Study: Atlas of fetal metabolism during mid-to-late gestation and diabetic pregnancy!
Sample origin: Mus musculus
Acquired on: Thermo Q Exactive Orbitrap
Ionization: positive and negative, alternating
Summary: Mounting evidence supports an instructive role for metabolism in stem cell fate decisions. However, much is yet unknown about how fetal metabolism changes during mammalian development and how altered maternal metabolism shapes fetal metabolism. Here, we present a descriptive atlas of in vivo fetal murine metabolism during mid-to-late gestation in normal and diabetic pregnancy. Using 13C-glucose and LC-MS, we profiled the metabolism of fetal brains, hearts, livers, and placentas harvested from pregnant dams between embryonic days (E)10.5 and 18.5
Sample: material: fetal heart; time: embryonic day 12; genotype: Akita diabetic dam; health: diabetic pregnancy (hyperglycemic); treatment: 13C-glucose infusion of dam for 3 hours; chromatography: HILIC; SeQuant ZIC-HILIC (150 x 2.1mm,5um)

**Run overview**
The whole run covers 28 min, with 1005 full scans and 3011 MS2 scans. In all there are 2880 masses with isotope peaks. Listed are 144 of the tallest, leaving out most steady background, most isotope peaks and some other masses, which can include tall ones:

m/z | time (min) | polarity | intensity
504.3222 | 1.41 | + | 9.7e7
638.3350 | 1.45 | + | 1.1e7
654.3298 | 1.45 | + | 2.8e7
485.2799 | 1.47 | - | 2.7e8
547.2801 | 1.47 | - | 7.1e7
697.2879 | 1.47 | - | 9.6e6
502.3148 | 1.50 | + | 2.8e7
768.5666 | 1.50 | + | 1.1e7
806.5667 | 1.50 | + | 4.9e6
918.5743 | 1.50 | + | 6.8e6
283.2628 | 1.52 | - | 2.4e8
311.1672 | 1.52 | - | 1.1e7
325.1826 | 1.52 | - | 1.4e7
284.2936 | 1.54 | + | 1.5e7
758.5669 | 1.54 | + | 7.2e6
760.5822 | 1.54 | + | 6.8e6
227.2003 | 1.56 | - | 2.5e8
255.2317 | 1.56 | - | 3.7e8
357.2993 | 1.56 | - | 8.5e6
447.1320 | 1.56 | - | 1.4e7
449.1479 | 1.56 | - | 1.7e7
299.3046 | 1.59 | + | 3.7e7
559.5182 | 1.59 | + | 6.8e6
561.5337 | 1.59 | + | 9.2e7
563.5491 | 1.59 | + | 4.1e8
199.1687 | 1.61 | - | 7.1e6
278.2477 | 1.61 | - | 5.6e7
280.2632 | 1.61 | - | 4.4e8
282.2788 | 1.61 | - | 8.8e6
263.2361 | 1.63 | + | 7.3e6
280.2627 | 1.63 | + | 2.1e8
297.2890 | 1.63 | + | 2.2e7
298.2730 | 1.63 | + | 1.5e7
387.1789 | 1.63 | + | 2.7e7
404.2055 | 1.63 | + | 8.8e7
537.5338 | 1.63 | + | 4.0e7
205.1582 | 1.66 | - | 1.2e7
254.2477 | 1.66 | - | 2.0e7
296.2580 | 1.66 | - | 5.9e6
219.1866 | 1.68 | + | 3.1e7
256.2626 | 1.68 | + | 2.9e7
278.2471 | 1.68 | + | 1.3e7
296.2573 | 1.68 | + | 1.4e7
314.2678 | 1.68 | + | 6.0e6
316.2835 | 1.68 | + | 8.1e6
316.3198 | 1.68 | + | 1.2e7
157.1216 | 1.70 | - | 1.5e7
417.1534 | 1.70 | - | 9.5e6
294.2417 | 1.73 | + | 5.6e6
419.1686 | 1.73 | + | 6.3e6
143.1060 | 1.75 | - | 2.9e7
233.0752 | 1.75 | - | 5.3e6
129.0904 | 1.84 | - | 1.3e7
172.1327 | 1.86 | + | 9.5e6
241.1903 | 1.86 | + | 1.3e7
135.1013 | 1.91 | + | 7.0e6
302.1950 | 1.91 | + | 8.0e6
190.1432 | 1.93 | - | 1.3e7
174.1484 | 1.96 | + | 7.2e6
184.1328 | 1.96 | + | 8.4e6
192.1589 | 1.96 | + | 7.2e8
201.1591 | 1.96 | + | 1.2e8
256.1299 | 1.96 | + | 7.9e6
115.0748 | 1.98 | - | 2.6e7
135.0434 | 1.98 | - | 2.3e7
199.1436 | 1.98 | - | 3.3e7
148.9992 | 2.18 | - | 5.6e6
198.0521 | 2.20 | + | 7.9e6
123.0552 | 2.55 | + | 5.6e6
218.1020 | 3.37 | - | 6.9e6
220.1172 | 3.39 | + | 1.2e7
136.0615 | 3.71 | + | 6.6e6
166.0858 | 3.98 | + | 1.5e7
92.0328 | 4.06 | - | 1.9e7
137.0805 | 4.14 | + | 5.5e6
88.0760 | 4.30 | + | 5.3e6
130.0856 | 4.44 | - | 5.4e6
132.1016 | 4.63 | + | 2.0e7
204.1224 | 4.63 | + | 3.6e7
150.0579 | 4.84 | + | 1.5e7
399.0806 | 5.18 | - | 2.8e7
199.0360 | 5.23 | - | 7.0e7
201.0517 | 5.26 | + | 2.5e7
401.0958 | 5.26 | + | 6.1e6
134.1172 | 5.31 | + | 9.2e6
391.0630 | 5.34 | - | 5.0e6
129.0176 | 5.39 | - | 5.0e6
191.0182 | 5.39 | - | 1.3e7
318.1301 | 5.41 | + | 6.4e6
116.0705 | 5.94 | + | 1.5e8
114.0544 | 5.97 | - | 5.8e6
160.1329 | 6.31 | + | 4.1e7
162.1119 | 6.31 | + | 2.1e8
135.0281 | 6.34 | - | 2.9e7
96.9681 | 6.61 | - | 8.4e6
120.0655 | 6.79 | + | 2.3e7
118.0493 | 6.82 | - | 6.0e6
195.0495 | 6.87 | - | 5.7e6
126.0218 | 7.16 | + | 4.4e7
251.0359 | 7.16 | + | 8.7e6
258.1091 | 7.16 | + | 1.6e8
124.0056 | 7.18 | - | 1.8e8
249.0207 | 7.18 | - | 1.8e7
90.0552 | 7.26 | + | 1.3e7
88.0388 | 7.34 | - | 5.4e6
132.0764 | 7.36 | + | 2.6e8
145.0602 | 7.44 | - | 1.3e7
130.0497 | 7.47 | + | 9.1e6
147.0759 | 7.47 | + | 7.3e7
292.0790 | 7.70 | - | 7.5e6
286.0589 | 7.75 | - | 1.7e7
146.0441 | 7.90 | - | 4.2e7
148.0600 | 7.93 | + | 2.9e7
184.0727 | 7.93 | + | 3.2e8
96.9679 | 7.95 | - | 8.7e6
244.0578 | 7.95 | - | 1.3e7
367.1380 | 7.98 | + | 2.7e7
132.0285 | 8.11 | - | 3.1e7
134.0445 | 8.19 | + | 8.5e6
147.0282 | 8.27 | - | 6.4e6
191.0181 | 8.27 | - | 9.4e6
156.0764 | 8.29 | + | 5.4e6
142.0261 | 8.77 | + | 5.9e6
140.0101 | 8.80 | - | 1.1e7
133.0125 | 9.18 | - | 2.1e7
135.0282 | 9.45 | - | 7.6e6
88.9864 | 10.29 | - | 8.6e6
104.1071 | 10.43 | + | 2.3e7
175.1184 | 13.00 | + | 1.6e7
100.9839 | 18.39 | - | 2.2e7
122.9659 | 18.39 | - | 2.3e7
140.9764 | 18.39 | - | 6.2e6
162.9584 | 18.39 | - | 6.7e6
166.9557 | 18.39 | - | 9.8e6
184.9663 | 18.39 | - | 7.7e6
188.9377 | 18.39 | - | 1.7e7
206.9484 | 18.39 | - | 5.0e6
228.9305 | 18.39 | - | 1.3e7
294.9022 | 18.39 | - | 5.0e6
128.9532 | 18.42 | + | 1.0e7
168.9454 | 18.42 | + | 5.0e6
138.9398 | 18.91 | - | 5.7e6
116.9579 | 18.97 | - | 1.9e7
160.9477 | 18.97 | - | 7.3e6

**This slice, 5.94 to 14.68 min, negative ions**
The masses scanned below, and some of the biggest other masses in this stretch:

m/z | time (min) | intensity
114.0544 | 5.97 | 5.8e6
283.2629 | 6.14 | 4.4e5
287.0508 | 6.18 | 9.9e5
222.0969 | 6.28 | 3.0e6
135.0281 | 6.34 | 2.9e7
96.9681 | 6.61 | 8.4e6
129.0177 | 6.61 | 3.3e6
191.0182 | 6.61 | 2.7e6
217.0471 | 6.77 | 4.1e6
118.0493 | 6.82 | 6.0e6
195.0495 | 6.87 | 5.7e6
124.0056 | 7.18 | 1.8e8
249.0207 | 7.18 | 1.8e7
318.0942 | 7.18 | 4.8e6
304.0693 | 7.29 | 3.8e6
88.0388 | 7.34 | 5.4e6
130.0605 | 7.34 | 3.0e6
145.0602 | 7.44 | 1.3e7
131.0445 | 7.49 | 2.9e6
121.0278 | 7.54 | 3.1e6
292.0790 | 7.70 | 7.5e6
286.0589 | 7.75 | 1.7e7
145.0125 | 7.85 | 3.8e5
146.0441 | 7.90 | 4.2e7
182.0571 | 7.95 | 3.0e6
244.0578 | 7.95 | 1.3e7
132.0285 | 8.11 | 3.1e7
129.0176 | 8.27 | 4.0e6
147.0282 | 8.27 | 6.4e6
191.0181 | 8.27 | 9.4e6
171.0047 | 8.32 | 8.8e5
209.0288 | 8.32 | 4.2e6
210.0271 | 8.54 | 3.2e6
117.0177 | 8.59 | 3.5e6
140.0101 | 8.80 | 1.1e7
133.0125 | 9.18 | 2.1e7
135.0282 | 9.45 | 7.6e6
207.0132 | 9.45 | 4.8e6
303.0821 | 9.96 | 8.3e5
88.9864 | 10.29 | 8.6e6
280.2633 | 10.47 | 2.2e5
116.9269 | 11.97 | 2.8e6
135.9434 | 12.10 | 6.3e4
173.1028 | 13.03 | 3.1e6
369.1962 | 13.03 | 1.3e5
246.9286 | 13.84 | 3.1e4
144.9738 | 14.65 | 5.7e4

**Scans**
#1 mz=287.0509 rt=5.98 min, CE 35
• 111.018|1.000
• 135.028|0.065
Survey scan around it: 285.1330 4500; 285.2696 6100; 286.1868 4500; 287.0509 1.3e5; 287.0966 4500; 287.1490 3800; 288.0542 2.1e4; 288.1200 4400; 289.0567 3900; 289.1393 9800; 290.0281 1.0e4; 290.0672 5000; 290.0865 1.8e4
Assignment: Tentative composition C10H11N2O8-. A better scan would help confirm this.
Chance of each structure for C10H12N2O8 [M-H]-:
  Orotidine, O=C(O)c1cc(=O)[nH]c(=O)n1C1OC(CO)C(O)C1O 0.31
  not listed 0.69

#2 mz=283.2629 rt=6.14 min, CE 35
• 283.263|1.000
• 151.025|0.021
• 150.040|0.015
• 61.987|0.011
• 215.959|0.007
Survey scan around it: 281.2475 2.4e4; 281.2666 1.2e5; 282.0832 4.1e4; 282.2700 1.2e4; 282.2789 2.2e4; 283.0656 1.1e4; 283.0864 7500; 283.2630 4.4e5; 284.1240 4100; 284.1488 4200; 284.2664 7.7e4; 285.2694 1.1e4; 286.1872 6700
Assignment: The ion is C18H35O2-.

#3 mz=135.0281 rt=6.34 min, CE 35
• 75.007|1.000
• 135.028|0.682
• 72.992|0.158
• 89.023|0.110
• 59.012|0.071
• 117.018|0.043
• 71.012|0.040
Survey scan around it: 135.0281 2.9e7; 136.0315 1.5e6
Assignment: Neutral losses: CH2O2 to 89.023, C2H4O2 to 75.007. No confident formula. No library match.

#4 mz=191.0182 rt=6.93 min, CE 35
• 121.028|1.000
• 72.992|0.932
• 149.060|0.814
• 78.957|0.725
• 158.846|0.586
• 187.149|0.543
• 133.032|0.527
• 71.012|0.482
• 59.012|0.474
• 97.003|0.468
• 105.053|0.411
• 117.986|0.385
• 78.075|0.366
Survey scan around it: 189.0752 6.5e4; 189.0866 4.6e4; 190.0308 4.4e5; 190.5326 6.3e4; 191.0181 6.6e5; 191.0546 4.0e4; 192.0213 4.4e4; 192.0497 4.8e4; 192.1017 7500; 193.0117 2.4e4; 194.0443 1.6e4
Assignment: The ion is C6H7O7-. A better scan would help confirm this. Some main peaks are unassigned, so the spectrum may be mixed.

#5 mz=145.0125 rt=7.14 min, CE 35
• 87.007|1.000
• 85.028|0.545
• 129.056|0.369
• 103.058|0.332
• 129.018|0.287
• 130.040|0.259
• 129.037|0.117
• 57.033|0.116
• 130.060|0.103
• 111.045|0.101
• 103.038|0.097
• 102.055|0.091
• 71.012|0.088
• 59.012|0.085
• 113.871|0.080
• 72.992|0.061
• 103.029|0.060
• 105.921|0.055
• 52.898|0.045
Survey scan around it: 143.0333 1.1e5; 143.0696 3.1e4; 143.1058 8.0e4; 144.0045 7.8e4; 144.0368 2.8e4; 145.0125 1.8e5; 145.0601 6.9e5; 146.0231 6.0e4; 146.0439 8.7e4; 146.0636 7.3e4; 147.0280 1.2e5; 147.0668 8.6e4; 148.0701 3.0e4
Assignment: No confident formula. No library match. The spectrum may be mixed.

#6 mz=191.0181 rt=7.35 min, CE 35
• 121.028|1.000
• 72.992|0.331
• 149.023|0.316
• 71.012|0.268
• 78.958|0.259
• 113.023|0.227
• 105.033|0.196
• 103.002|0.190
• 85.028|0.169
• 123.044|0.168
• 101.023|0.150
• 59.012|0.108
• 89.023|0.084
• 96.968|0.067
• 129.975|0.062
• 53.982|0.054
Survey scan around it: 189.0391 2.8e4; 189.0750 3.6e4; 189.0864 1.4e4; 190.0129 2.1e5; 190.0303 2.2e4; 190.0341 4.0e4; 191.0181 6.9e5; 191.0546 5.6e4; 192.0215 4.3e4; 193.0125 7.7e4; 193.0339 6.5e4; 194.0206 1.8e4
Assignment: The ion is C6H7O7-. A better scan would help confirm this. Some main peaks are unassigned, so the spectrum may be mixed.

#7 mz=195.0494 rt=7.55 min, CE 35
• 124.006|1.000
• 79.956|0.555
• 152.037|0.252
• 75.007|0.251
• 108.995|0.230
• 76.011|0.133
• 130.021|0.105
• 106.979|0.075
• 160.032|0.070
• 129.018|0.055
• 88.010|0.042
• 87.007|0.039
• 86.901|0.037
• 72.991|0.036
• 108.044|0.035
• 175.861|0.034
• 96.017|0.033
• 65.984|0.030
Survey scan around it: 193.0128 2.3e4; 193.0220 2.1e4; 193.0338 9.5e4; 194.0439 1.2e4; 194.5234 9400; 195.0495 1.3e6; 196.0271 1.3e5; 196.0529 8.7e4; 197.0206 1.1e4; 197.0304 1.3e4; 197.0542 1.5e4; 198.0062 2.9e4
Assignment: The ion is C6H11O7-. A better scan would help confirm this. Some main peaks are unassigned, so the spectrum may be mixed.

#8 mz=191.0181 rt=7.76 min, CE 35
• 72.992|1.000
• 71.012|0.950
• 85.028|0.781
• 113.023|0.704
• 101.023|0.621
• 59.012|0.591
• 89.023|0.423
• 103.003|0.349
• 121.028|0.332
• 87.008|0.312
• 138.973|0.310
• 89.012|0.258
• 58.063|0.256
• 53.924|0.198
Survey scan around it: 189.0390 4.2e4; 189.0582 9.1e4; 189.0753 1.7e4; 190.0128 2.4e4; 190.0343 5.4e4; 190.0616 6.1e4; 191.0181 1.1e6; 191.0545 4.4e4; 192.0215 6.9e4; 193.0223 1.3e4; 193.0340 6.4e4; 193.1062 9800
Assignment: Tentative composition C6H7O7-.

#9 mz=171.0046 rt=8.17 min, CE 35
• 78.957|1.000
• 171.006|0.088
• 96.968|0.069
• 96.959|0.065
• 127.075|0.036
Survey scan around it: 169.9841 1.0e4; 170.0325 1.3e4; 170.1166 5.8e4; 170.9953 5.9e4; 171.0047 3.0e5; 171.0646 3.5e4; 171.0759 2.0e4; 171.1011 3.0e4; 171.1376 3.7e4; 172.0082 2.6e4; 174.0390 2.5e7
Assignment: C3H8O6P-; most likely C3H9O6P as [M-H]-. No structure assigned. Some main peaks are unassigned, so the spectrum may be mixed.

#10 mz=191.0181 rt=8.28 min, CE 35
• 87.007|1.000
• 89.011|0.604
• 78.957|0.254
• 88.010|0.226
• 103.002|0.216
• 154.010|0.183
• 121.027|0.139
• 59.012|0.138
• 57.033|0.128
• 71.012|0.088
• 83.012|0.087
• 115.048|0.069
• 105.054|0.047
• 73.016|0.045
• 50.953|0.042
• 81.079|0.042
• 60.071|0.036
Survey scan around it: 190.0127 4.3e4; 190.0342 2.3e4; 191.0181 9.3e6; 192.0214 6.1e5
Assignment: Tentative composition C6H7O7-. Some main peaks are unassigned, so the spectrum may be mixed.

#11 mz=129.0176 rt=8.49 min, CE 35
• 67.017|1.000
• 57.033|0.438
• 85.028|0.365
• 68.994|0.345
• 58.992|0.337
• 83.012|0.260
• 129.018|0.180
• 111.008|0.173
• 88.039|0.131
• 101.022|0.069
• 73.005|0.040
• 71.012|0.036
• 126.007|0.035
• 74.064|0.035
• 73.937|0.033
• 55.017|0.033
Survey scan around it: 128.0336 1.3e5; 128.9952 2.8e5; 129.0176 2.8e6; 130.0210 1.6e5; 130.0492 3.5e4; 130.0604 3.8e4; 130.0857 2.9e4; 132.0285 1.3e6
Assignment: Neutral losses: H2O to 111.008, CO2 to 85.028, CH2O2 to 83.012. No confident formula. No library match.

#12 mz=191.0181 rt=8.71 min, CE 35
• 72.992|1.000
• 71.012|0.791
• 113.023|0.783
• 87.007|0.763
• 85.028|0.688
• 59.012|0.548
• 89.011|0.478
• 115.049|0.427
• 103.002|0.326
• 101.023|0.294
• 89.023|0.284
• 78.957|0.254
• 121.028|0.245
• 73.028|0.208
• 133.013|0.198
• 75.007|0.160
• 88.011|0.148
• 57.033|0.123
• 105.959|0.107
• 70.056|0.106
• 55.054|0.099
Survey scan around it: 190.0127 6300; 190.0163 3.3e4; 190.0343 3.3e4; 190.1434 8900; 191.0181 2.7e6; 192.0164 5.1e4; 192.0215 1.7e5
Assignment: Tentative composition C6H7O7-. Some main peaks are unassigned, so the spectrum may be mixed.

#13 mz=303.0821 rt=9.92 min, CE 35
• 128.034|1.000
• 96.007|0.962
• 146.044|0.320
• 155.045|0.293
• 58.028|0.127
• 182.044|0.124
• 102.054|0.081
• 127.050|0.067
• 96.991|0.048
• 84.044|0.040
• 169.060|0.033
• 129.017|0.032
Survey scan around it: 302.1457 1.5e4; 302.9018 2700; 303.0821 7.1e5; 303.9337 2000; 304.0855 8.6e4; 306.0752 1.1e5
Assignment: Level 2: spaglumic acid | C11H16N2O8 | [M-H]- | CC(=O)NC(CC(=O)O)C(=O)NC(CCC(=O)O)C(=O)O. Class: Carboxylic acids and derivatives.

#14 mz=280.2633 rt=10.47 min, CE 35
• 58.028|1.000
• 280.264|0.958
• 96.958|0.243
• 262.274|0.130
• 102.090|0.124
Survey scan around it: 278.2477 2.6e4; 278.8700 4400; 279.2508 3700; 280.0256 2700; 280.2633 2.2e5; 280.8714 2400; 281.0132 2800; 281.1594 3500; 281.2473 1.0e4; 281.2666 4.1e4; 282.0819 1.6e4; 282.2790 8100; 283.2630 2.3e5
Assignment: Tentative composition C18H34NO-. Some main peaks are unassigned, so the spectrum may be mixed.

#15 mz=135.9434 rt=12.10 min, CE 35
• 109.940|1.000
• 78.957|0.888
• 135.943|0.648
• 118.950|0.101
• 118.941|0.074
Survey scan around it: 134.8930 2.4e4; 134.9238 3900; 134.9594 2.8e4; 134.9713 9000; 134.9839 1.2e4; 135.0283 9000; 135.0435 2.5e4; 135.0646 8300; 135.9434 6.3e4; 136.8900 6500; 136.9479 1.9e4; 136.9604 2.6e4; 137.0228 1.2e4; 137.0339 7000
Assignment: Likely inorganic or metal-containing ion.

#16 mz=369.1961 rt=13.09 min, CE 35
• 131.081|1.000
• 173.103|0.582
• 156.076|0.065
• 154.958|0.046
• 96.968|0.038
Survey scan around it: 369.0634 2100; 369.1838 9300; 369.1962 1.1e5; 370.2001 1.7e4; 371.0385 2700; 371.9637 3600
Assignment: The ion is C12H26N8NaO4-. Another ion of the same compound would help confirm this.
Peak formulas, by exact mass:
  156.076 C4H11N3NaO2-
  173.103 C4H14N4NaO2- loss of C8H12N4O2

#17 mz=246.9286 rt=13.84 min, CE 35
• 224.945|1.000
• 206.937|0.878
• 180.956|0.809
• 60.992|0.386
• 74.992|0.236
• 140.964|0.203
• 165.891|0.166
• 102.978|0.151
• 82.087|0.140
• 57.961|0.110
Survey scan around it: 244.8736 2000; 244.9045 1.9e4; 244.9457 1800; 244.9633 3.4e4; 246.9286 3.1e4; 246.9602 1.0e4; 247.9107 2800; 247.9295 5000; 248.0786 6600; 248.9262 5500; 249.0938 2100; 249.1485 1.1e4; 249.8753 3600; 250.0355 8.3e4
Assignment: Likely inorganic or metal-containing ion.

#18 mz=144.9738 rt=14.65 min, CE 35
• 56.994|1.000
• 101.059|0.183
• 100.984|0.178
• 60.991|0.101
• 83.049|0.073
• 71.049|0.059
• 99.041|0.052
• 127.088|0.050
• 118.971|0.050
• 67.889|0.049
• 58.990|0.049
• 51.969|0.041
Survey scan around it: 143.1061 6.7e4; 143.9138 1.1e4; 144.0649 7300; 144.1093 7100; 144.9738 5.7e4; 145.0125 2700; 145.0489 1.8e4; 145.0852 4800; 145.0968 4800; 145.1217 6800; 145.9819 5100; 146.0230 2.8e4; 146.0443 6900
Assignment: Neutral losses: CO2 to 100.984. No confident formula. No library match.

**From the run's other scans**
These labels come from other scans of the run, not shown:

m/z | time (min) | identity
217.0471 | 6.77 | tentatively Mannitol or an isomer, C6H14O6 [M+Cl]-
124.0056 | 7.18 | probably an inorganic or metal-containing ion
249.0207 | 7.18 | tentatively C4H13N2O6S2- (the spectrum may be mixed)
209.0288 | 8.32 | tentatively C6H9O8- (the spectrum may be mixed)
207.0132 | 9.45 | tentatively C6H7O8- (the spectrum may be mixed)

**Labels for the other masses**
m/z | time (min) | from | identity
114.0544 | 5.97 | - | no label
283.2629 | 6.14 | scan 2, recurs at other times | probably C18H35O2- (perhaps background, or a peak's tail)
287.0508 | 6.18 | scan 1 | tentatively C10H11N2O8-
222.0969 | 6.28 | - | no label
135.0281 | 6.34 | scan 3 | no label
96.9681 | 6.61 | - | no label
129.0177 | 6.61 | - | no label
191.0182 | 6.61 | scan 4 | probably C6H7O7- (the spectrum may be mixed)
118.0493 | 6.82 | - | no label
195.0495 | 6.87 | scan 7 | probably C6H11O7- (the spectrum may be mixed)
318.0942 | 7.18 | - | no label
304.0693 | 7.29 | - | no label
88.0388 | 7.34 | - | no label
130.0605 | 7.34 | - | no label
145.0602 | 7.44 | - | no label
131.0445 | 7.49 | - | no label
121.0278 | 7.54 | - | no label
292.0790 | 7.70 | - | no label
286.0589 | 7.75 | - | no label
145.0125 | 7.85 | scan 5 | no label
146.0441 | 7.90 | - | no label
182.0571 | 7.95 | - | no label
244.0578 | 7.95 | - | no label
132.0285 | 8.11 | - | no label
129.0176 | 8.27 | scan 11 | no label
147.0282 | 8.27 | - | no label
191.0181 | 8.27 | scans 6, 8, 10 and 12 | probably C6H7O7- (the spectrum may be mixed)
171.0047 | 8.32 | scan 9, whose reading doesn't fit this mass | no label
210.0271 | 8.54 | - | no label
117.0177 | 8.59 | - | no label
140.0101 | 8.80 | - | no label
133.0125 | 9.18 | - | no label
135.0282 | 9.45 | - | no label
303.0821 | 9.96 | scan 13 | putatively spaglumic acid, C11H16N2O8 [M-H]-
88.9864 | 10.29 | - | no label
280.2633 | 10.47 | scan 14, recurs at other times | tentatively C18H34NO- (the spectrum may be mixed) (perhaps background, or a peak's tail)
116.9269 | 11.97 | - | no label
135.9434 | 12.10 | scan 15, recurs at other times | probably an inorganic or metal-containing ion (perhaps background, or a peak's tail)
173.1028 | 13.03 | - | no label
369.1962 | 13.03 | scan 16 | probably C12H26N8NaO4-
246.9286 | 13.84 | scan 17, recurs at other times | probably an inorganic or metal-containing ion (perhaps background, or a peak's tail)
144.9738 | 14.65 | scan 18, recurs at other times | no label (perhaps background, or a peak's tail)